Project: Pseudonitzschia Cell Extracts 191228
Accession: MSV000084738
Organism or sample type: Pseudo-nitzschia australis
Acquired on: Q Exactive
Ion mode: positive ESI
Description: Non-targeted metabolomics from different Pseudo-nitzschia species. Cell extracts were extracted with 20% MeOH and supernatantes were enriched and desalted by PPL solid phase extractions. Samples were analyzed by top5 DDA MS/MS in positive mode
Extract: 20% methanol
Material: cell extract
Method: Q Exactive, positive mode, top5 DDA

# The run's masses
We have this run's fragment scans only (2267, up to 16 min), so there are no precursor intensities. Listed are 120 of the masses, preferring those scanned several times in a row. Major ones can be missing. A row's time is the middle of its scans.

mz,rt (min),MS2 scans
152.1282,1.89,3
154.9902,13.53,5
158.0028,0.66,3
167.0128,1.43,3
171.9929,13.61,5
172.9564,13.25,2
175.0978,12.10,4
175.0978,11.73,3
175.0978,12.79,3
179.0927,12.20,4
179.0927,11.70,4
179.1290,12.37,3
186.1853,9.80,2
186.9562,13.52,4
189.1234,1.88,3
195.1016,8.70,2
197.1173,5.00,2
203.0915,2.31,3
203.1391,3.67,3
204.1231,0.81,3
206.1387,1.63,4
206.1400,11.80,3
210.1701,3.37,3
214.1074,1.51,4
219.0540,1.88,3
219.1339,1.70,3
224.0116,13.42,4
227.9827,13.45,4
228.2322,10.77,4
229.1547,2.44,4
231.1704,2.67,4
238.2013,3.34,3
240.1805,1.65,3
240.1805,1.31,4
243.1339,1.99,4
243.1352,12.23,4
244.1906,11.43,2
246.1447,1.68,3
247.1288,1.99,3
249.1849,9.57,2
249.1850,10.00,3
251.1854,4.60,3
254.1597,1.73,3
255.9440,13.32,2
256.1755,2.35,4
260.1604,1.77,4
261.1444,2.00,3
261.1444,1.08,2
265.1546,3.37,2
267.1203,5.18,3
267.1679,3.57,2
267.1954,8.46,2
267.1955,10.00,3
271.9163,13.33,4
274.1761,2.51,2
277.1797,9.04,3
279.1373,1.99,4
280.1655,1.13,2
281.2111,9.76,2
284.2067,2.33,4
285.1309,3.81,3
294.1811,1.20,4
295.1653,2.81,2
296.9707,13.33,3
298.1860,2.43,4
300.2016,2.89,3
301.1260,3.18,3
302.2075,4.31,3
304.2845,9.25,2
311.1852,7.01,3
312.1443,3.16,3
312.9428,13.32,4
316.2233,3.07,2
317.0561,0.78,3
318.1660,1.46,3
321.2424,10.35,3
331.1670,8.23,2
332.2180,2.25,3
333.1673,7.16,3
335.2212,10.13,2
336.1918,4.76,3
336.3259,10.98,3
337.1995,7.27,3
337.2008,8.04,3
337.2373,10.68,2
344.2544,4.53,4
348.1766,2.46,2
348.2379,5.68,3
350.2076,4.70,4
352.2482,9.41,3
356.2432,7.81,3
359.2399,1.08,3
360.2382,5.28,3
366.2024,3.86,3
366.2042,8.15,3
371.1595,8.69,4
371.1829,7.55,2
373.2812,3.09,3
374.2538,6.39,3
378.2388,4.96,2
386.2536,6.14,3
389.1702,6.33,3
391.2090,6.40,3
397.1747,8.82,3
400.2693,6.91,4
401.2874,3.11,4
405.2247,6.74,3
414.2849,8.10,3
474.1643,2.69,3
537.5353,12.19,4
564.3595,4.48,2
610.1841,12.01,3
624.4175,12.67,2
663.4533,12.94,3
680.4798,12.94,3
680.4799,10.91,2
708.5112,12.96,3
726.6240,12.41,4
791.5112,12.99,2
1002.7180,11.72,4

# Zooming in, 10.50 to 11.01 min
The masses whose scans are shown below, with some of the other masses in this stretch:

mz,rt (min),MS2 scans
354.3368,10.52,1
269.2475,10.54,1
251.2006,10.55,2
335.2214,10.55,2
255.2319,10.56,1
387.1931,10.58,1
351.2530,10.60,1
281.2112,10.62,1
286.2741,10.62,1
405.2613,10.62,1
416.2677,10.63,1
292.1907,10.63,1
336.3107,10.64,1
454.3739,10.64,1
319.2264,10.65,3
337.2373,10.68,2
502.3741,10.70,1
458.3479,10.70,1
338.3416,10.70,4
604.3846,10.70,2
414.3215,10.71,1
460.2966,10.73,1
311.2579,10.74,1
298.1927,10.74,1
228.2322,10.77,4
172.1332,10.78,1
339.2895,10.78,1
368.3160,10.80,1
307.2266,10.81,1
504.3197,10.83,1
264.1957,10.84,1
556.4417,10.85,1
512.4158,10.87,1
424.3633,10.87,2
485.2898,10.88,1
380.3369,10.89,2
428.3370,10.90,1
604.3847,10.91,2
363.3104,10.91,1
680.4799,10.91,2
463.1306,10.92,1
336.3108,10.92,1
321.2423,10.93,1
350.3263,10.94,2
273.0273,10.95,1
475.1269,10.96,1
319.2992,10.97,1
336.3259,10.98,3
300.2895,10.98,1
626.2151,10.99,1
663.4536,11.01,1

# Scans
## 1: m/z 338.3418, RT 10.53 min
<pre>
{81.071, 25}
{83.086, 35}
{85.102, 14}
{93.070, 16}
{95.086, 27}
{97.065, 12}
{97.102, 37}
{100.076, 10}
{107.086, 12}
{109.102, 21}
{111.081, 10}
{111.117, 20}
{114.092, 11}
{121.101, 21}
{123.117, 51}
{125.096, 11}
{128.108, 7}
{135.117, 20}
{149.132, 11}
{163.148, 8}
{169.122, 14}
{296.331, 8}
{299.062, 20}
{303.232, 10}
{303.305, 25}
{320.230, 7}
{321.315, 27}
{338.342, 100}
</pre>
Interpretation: C22H44NO+; most likely C22H43NO as [M+H]+. No structure assigned.
Fragment ions:
  m/z 338.342 C22H44NO+ precursor
  m/z 321.315 C22H41O+ loss of NH3
  m/z 303.305 C22H39+ loss of H2O + NH3
  m/z 163.148 C12H19+
  m/z 149.132 C11H17+
  m/z 135.117 C10H15+
  m/z 128.108 C7H14NO+
  m/z 125.096 C8H13O+
  m/z 123.117 C9H15+
  m/z 121.101 C9H13+
  m/z 114.092 C6H12NO+
  m/z 111.117 C8H15+
  m/z 111.081 C7H11O+
  m/z 109.102 C8H13+
  m/z 107.086 C8H11+
  m/z 100.076 C5H10NO+
  m/z 97.102 C7H13+
  m/z 97.065 C6H9O+
  m/z 95.086 C7H11+
  m/z 93.070 C7H9+
  m/z 85.102 C6H13+
  m/z 83.086 C6H11+
  m/z 81.071 C6H9+

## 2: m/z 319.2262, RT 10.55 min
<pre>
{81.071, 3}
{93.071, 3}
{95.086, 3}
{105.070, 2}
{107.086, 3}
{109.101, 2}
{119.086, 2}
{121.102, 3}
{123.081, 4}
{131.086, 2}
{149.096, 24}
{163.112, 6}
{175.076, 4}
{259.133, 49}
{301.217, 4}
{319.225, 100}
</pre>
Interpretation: Low-mass fragments fit 163.112 C11H15O+, 149.096 C10H13O+, 131.086 C10H11+, 123.081 C8H11O+, 121.102 C9H13+, 107.086 C8H11+, 95.086 C7H11+, 93.071 C7H9+.

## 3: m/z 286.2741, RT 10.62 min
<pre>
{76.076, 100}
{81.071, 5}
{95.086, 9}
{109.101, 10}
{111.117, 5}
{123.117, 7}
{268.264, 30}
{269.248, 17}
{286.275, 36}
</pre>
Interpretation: Tentatively N-(2-hydroxypropyl)tetradecanamide, CCCCCCCCCCCCCC(=O)NCC(C)O or a related isomer (C17H35NO2, [M+H]+).
Fragment ions:
  m/z 286.275 C17H36NO2+ precursor
  m/z 269.248 C17H33O2+ loss of NH3
  m/z 268.264 C17H34NO+ loss of H2O
  m/z 123.117 C9H15+
  m/z 111.117 C8H15+
  m/z 109.101 C8H13+
  m/z 95.086 C7H11+
  m/z 81.071 C6H9+
  m/z 76.076 C3H10NO+

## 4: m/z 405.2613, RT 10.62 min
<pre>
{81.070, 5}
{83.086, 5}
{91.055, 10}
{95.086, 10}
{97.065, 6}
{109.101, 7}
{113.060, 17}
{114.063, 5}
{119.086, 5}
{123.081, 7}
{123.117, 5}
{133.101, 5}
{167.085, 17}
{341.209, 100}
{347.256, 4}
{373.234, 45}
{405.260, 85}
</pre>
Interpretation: C22H38NaO5+; most likely C22H38O5 as [M+Na]+. No structure assigned.
Ranked candidates for C22H38O5 [M+Na]+:
  CCCCCC(C=CC1C(OC)CC(O)C1CC=CCCCC(=O)O)OC, p=0.15
  COC1(C=CCCCCCCO)CCCC1(CC=CCCCC(=O)O)OC, p=0.09
  COC1CCC(CC=CCCCC(=O)O)(OC)C1C=CCCCCCCO, p=0.04
  not listed, p=0.72
Fragment ions:
  m/z 405.260 C22H38NaO5+ precursor
  m/z 373.234 C21H34NaO4+ loss of CH4O
  m/z 347.256 C20H36NaO3+ loss of C2H2O2
  m/z 167.085 C13H11+
  m/z 133.101 C10H13+
  m/z 123.117 C9H15+
  m/z 123.081 C8H11O+
  m/z 119.086 C9H11+
  m/z 113.060 C6H9O2+
  m/z 109.101 C8H13+
  m/z 97.065 C6H9O+
  m/z 95.086 C7H11+
  m/z 91.055 C7H7+
  m/z 83.086 C6H11+
  m/z 81.070 C6H9+

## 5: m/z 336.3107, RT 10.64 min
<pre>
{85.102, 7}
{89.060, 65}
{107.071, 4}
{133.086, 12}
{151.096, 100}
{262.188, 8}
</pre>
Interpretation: [M+NH4]+ of C18H38O4; probably Triethylene Glycol Monododecyl Ether, CCCCCCCCCCCCOCCOCCOCCO or a near isomer.
Fragment ions:
  m/z 151.096 C6H15O4+
  m/z 107.071 C4H11O3+
  m/z 85.102 C6H13+

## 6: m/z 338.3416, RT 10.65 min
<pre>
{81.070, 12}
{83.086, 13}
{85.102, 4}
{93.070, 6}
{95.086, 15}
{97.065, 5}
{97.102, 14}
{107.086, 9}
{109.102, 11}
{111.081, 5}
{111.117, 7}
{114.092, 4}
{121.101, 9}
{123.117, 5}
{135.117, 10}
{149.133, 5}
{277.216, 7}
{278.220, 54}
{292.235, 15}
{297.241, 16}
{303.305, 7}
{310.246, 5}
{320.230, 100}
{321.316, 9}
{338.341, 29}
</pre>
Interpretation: Ion formula C22H44NO+; adduct and structure open.

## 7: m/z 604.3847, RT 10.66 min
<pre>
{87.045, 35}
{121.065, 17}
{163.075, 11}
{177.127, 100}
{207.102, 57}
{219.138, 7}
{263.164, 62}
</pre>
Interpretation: Likely Cc1cc(CCC(=O)OCCOCCOCCOC(=O)CCc2cc(C)c(O)c(C(C)(C)C)c2)cc(C(C)(C)C)c1O (C34H50O8, [M+NH4]+). Likely class: Benzene and substituted derivatives.
Ranked candidates for C34H50O8 [M+NH4]+:
  Cc1cc(CCC(=O)OCCOCCOCCOC(=O)CCc2cc(C)c(O)c(C(C)(C)C)c2)cc(C(C)(C)C)c1O, p=0.85
  not listed, p=0.15
Fragment ions:
  m/z 263.164 C16H23O3+ (piece *CCOC(=O)CCc1cc(C)c(O)c(C(C)(C)C)c1)
  m/z 219.138 C14H19O2+ (piece *C(=O)CCc1cc(C)c(O)c(C(C)(C)C)c1)
  m/z 207.102 C12H15O3+
  m/z 177.127 C12H17O+ (piece *Cc1cc(C)c(O)c(C(C)(C)C)c1)
  m/z 163.075 C10H11O2+
  m/z 121.065 C8H9O+
  m/z 87.045 C4H7O2+

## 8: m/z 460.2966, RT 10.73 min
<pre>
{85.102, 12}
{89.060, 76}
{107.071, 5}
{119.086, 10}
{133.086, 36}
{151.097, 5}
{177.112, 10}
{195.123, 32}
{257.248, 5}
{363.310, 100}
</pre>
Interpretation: Low-mass fragments fit 133.086 C6H13O3+, 119.086 C9H11+, 107.071 C4H11O3+, 89.060 C4H9O2+, 85.102 C6H13+. Possible markers: 133.086 (polyethylene glycol unit), 89.060 (polyethylene glycol unit).

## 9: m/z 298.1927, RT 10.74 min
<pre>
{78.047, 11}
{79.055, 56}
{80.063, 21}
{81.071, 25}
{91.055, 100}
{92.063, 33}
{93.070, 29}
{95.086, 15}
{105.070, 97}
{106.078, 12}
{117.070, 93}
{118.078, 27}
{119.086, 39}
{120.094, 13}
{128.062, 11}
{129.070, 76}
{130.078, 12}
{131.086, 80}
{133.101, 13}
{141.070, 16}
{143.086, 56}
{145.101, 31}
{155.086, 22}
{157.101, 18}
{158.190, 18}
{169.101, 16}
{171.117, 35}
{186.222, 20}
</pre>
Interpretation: Low-mass fragments fit 171.117 C13H15+, 169.101 C13H13+, 158.190 C10H24N+, 157.101 C12H13+, 155.086 C12H11+, 145.101 C11H13+, 143.086 C11H11+, 141.070 C11H9+, 133.101 C10H13+, 131.086 C10H11+, 129.070 C10H9+, 119.086 C9H11+, 117.070 C9H9+, 105.070 C8H9+, 95.086 C7H11+, 93.070 C7H9+, 91.055 C7H7+, 81.071 C6H9+, 79.055 C6H7+. Possible markers: 91.055 (benzyl or tropylium).

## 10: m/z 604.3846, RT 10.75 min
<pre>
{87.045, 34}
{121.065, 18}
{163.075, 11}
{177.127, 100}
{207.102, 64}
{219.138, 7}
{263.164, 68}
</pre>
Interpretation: Likely Cc1cc(CCC(=O)OCCOCCOCCOC(=O)CCc2cc(C)c(O)c(C(C)(C)C)c2)cc(C(C)(C)C)c1O (C34H50O8, [M+NH4]+).
Ranked candidates for C34H50O8 [M+NH4]+:
  Cc1cc(CCC(=O)OCCOCCOCCOC(=O)CCc2cc(C)c(O)c(C(C)(C)C)c2)cc(C(C)(C)C)c1O, p=0.85
  not listed, p=0.15
Fragment ions:
  m/z 263.164 C16H23O3+ (piece *CCOC(=O)CCc1cc(C)c(O)c(C(C)(C)C)c1)
  m/z 219.138 C14H19O2+ (piece *C(=O)CCc1cc(C)c(O)c(C(C)(C)C)c1)
  m/z 207.102 C12H15O3+
  m/z 177.127 C12H17O+ (piece *Cc1cc(C)c(O)c(C(C)(C)C)c1)
  m/z 163.075 C10H11O2+
  m/z 121.065 C8H9O+
  m/z 87.045 C4H7O2+

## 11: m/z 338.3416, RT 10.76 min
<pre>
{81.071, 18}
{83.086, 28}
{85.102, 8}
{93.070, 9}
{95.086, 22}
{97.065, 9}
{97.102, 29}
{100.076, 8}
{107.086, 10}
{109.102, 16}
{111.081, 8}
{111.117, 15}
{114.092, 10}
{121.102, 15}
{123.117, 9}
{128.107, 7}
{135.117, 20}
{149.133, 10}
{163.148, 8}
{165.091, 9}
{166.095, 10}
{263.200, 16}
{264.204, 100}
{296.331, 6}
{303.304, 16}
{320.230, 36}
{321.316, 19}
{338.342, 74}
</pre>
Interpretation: C22H44NO+; most likely C22H43NO as [M+H]+. No structure assigned.
Fragment ions:
  m/z 338.342 C22H44NO+ precursor
  m/z 321.316 C22H41O+ loss of NH3
  m/z 303.304 C22H39+ loss of H2O + NH3
  m/z 296.331 C20H42N+ loss of C2H2O
  m/z 163.148 C12H19+
  m/z 149.133 C11H17+
  m/z 135.117 C10H15+
  m/z 128.107 C7H14NO+
  m/z 123.117 C9H15+
  m/z 121.102 C9H13+
  m/z 114.092 C6H12NO+
  m/z 111.117 C8H15+
  m/z 111.081 C7H11O+
  m/z 109.102 C8H13+
  m/z 107.086 C8H11+
  m/z 100.076 C5H10NO+
  m/z 97.102 C7H13+
  m/z 97.065 C6H9O+
  m/z 95.086 C7H11+
  m/z 93.070 C7H9+
  m/z 85.102 C6H13+
  m/z 83.086 C6H11+
  m/z 81.071 C6H9+

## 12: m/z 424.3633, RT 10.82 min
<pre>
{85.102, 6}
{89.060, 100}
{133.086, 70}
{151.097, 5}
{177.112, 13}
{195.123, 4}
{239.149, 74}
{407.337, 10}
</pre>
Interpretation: [M+NH4]+ of C22H46O6; probably Laureth-5, CCCCCCCCCCCCOCCOCCOCCOCCOCCO or a near isomer.
Fragment ions:
  m/z 407.337 C22H47O6+ loss of NH3
  m/z 239.149 C10H23O6+
  m/z 195.123 C8H19O5+
  m/z 151.097 C6H15O4+
  m/z 85.102 C6H13+

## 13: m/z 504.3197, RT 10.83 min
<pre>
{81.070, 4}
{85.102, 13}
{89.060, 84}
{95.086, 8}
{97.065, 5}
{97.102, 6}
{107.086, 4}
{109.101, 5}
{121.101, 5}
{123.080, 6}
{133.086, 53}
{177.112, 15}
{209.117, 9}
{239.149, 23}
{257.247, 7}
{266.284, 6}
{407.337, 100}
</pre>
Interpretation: [M+NH4]+ of C22H46O9S; probably C12-alkyl-5-ethoxy-sulfate, CCCCCCCCCCCCOCCOCCOCCOCCOCCOS(=O)(=O)O or a near isomer. Likely class: Organic sulfuric acids and derivatives.
Fragment ions:
  m/z 407.337 C22H47O6+ loss of H3NO3S
  m/z 266.284 C18H36N+
  m/z 257.247 C16H33O2+
  m/z 239.149 C10H23O6+
  m/z 209.117 C12H17O3+
  m/z 177.112 C8H17O4+
  m/z 133.086 C6H13O3+
  m/z 123.080 C8H11O+
  m/z 121.101 C9H13+
  m/z 109.101 C8H13+
  m/z 107.086 C8H11+
  m/z 97.102 C7H13+
  m/z 97.065 C6H9O+
  m/z 95.086 C7H11+
  m/z 89.060 C4H9O2+
  m/z 85.102 C6H13+
  m/z 81.070 C6H9+

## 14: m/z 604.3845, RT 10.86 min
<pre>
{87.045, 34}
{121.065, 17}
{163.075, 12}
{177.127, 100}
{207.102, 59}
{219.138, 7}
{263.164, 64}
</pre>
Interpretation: Likely Cc1cc(CCC(=O)OCCOCCOCCOC(=O)CCc2cc(C)c(O)c(C(C)(C)C)c2)cc(C(C)(C)C)c1O (C34H50O8, [M+NH4]+).
Ranked candidates for C34H50O8 [M+NH4]+:
  Cc1cc(CCC(=O)OCCOCCOCCOC(=O)CCc2cc(C)c(O)c(C(C)(C)C)c2)cc(C(C)(C)C)c1O, p=0.85
  not listed, p=0.15
Fragment ions:
  m/z 263.164 C16H23O3+ (piece *CCOC(=O)CCc1cc(C)c(O)c(C(C)(C)C)c1)
  m/z 219.138 C14H19O2+ (piece *C(=O)CCc1cc(C)c(O)c(C(C)(C)C)c1)
  m/z 207.102 C12H15O3+
  m/z 177.127 C12H17O+ (piece *Cc1cc(C)c(O)c(C(C)(C)C)c1)
  m/z 163.075 C10H11O2+
  m/z 121.065 C8H9O+
  m/z 87.045 C4H7O2+

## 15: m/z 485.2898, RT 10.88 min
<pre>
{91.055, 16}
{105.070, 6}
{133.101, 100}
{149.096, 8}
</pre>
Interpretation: [M+H]+ of C29H40O6; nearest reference CCCc1ccc(C2OC(C(O)CO)C3OC(c4ccc(CCC)cc4)OC(CCC)C3O2)cc1, or a close isomer.
Fragment ions:
  m/z 149.096 C10H13O+
  m/z 133.101 C10H13+
  m/z 105.070 C8H9+
  m/z 91.055 C7H7+

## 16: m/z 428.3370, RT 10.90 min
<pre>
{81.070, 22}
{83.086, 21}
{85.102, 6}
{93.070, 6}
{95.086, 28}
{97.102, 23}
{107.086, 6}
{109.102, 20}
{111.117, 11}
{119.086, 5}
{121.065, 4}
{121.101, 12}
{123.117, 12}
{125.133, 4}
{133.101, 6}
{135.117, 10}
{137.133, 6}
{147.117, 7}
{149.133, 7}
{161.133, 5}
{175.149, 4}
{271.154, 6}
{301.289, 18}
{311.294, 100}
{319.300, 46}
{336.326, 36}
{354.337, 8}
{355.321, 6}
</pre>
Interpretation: Ion formula C24H46NO5+; adduct and structure open.
Fragment ions:
  m/z 355.321 C22H43O3+ loss of C2H3NO2
  m/z 354.337 C22H44NO2+ loss of C2H2O3
  m/z 336.326 C22H42NO+ loss of C2H4O4
  m/z 319.300 C22H39O+
  m/z 311.294 C20H39O2+
  m/z 301.289 C22H37+
  m/z 271.154 C14H23O5+
  m/z 175.149 C13H19+
  m/z 161.133 C12H17+
  m/z 149.133 C11H17+
  m/z 147.117 C11H15+
  m/z 137.133 C10H17+
  m/z 135.117 C10H15+
  m/z 133.101 C10H13+
  m/z 125.133 C9H17+
  m/z 123.117 C9H15+
  m/z 121.101 C9H13+
  m/z 121.065 C8H9O+
  m/z 119.086 C9H11+
  m/z 111.117 C8H15+
  m/z 109.102 C8H13+
  m/z 107.086 C8H11+
  m/z 97.102 C7H13+
  m/z 95.086 C7H11+
  m/z 93.070 C7H9+
  m/z 85.102 C6H13+
  m/z 83.086 C6H11+
  m/z 81.070 C6H9+

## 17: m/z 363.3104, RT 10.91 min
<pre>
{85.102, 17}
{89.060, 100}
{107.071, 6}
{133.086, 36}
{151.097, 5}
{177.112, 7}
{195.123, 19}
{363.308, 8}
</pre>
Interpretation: Ion formula C20H43O5+; adduct and structure open.
Fragment ions:
  m/z 363.308 C20H43O5+ precursor
  m/z 195.123 C8H19O5+
  m/z 151.097 C6H15O4+
  m/z 107.071 C4H11O3+
  m/z 85.102 C6H13+

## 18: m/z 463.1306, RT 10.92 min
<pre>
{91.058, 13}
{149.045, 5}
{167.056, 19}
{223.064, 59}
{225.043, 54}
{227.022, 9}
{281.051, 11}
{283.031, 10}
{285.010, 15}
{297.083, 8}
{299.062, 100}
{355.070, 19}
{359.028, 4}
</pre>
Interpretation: [M+H-2H2O]+ of C23H25F3N2O5S; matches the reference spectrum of CC1CN(c2ccc(OC(F)(F)F)cc2)CC(C)N1S(=O)(=O)c1cccc2c1CC(C(=O)O)C2.
Fragment ions:
  m/z 355.070 C19H10F3N2O2+
  m/z 299.062 C16H13NO3S+•
  m/z 297.083 C20H10FN2+
  m/z 283.031 C15H9NO3S+•
  m/z 281.051 C16H11NO2S+•
  m/z 91.058 C4H11S+

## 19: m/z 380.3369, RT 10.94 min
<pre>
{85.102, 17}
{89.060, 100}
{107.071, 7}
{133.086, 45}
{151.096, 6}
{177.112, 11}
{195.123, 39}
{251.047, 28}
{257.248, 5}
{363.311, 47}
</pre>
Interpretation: [M+NH4]+ of C20H42O5; probably 3,6,9,12-Tetraoxatetracosan-1-ol, CCCCCCCCCCCCOCCOCCOCCOCCO or a near isomer.
Fragment ions:
  m/z 363.311 C20H43O5+ loss of NH3
  m/z 195.123 C8H19O5+
  m/z 151.096 C6H15O4+
  m/z 107.071 C4H11O3+
  m/z 85.102 C6H13+

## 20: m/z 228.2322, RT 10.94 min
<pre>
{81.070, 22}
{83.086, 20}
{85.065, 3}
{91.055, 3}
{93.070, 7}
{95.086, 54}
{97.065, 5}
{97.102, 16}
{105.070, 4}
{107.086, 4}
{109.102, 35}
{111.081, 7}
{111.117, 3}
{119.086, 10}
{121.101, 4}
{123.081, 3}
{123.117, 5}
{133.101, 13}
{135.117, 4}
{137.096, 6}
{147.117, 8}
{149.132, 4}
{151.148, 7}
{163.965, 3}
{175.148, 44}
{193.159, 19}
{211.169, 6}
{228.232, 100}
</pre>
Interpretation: Ion formula C14H30NO+; adduct and structure open.
Fragment ions:
  m/z 228.232 C14H30NO+ precursor
  m/z 151.148 C11H19+
  m/z 123.117 C9H15+
  m/z 121.101 C9H13+
  m/z 111.117 C8H15+
  m/z 111.081 C7H11O+
  m/z 109.102 C8H13+
  m/z 107.086 C8H11+
  m/z 97.102 C7H13+
  m/z 97.065 C6H9O+
  m/z 95.086 C7H11+
  m/z 93.070 C7H9+
  m/z 85.065 C5H9O+
  m/z 83.086 C6H11+
  m/z 81.070 C6H9+

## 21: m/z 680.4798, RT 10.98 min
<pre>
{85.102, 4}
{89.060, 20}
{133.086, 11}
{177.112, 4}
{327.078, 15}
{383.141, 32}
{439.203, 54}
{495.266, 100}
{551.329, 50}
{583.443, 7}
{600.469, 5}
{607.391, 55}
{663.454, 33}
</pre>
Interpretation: [M+NH4]+ of C42H63O4P; probably Tris(2,4-di-tert-butylphenyl)phosphate, CC(C)(C)c1ccc(OP(=O)(Oc2ccc(C(C)(C)C)cc2C(C)(C)C)Oc2ccc(C(C)(C)C)cc2C(C)(C)C)c(C(C)(C)C)c1 or a near isomer.
Ranked candidates for C42H63O4P [M+NH4]+:
  Tris(2,4-di-tert-butylphenyl)phosphate, CC(C)(C)c1ccc(OP(=O)(Oc2ccc(C(C)(C)C)cc2C(C)(C)C)Oc2ccc(C(C)(C)C)cc2C(C)(C)C)c(C(C)(C)C)c1, p=0.41
  not listed, p=0.59
Fragment ions:
  m/z 663.454 C42H64O4P+ loss of NH3
  m/z 607.391 C38H56O4P+ loss of C4H11N
  m/z 551.329 C34H48O4P+
  m/z 495.266 C30H40O4P+
  m/z 439.203 C26H32O4P+
  m/z 383.141 C22H24O4P+
  m/z 327.078 C18H16O4P+
  m/z 85.102 C6H13+

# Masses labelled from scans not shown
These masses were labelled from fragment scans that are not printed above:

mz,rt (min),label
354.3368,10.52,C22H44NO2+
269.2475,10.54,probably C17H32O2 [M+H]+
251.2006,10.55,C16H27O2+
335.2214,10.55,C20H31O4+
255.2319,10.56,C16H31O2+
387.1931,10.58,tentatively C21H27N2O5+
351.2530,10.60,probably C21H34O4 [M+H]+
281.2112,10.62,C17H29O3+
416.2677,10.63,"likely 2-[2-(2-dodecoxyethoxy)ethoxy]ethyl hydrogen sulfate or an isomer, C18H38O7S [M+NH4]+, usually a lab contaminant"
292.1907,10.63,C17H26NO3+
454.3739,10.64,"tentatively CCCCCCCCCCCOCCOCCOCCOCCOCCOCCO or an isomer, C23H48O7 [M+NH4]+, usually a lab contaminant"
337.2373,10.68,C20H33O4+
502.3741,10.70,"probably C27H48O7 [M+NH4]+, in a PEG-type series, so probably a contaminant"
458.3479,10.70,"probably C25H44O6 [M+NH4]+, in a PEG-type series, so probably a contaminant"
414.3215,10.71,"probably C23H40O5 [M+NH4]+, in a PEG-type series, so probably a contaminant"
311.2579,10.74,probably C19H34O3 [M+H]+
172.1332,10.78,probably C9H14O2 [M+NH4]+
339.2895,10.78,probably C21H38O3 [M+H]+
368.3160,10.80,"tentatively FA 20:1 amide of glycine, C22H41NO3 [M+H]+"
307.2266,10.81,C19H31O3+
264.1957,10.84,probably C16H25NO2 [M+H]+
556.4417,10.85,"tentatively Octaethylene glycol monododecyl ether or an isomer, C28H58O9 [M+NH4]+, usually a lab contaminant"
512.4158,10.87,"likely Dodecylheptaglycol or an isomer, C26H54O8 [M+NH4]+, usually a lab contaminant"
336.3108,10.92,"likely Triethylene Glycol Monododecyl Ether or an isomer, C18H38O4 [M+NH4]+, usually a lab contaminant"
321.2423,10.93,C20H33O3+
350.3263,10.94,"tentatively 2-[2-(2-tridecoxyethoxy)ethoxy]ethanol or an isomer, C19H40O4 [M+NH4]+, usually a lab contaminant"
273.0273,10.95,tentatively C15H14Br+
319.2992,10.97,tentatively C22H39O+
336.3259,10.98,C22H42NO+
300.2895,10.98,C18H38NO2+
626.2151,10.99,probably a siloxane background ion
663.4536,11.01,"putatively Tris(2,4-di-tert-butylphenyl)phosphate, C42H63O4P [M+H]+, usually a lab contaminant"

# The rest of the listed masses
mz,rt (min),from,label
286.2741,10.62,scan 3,"tentatively N-(2-hydroxypropyl)tetradecanamide or an isomer, C17H35NO2 [M+H]+, usually a lab contaminant"
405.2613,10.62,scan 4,probably C22H38O5 [M+Na]+
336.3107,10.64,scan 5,"likely Triethylene Glycol Monododecyl Ether or an isomer, C18H38O4 [M+NH4]+, usually a lab contaminant"
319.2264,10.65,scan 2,not assigned
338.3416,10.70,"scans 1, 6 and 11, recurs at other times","probably C22H43NO [M+H]+ (perhaps background, or a peak's tail)"
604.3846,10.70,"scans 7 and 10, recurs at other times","likely Cc1cc(CCC(=O)OCCOCCOCCOC(=O)CCc2cc(C)c(O)c(C(C)(C)C)c2)cc(C(C)(C)C)c1O, C34H50O8 [M+NH4]+, usually a lab contaminant (perhaps background, or a peak's tail)"
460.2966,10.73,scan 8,not assigned
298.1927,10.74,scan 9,not assigned
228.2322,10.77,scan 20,C14H30NO+
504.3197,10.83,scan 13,"likely C12-alkyl-5-ethoxy-sulfate or an isomer, C22H46O9S [M+NH4]+, usually a lab contaminant"
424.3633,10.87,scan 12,"likely Laureth-5 or an isomer, C22H46O6 [M+NH4]+, usually a lab contaminant"
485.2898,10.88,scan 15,"tentatively CCCc1ccc(C2OC(C(O)CO)C3OC(c4ccc(CCC)cc4)OC(CCC)C3O2)cc1 or an isomer, C29H40O6 [M+H]+"
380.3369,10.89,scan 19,"likely 3,6,9,12-Tetraoxatetracosan-1-ol or an isomer, C20H42O5 [M+NH4]+, usually a lab contaminant"
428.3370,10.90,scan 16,C24H46NO5+
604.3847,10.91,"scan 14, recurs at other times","likely Cc1cc(CCC(=O)OCCOCCOCCOC(=O)CCc2cc(C)c(O)c(C(C)(C)C)c2)cc(C(C)(C)C)c1O, C34H50O8 [M+NH4]+, usually a lab contaminant (perhaps background, or a peak's tail)"
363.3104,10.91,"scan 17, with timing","probably [M+H]+ of the molecule that gives 380.3369 (likely 3,6,9,12-Tetraoxatetracosan-1-ol or an isomer), usually a lab contaminant"
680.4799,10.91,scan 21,"likely Tris(2,4-di-tert-butylphenyl)phosphate or an isomer, C42H63O4P [M+NH4]+, usually a lab contaminant"
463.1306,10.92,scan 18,"putatively CC1CN(c2ccc(OC(F)(F)F)cc2)CC(C)N1S(=O)(=O)c1cccc2c1CC(C(=O)O)C2, C23H25F3N2O5S [M+H-2H2O]+"
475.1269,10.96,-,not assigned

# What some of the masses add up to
- At 10.89 min, 2 masses probably come from one molecule, likely 3,6,9,12-Tetraoxatetracosan-1-ol or an isomer (C20H42O5), usually a lab contaminant: 380.3369 [M+NH4]+ and 363.3104 [M+H]+.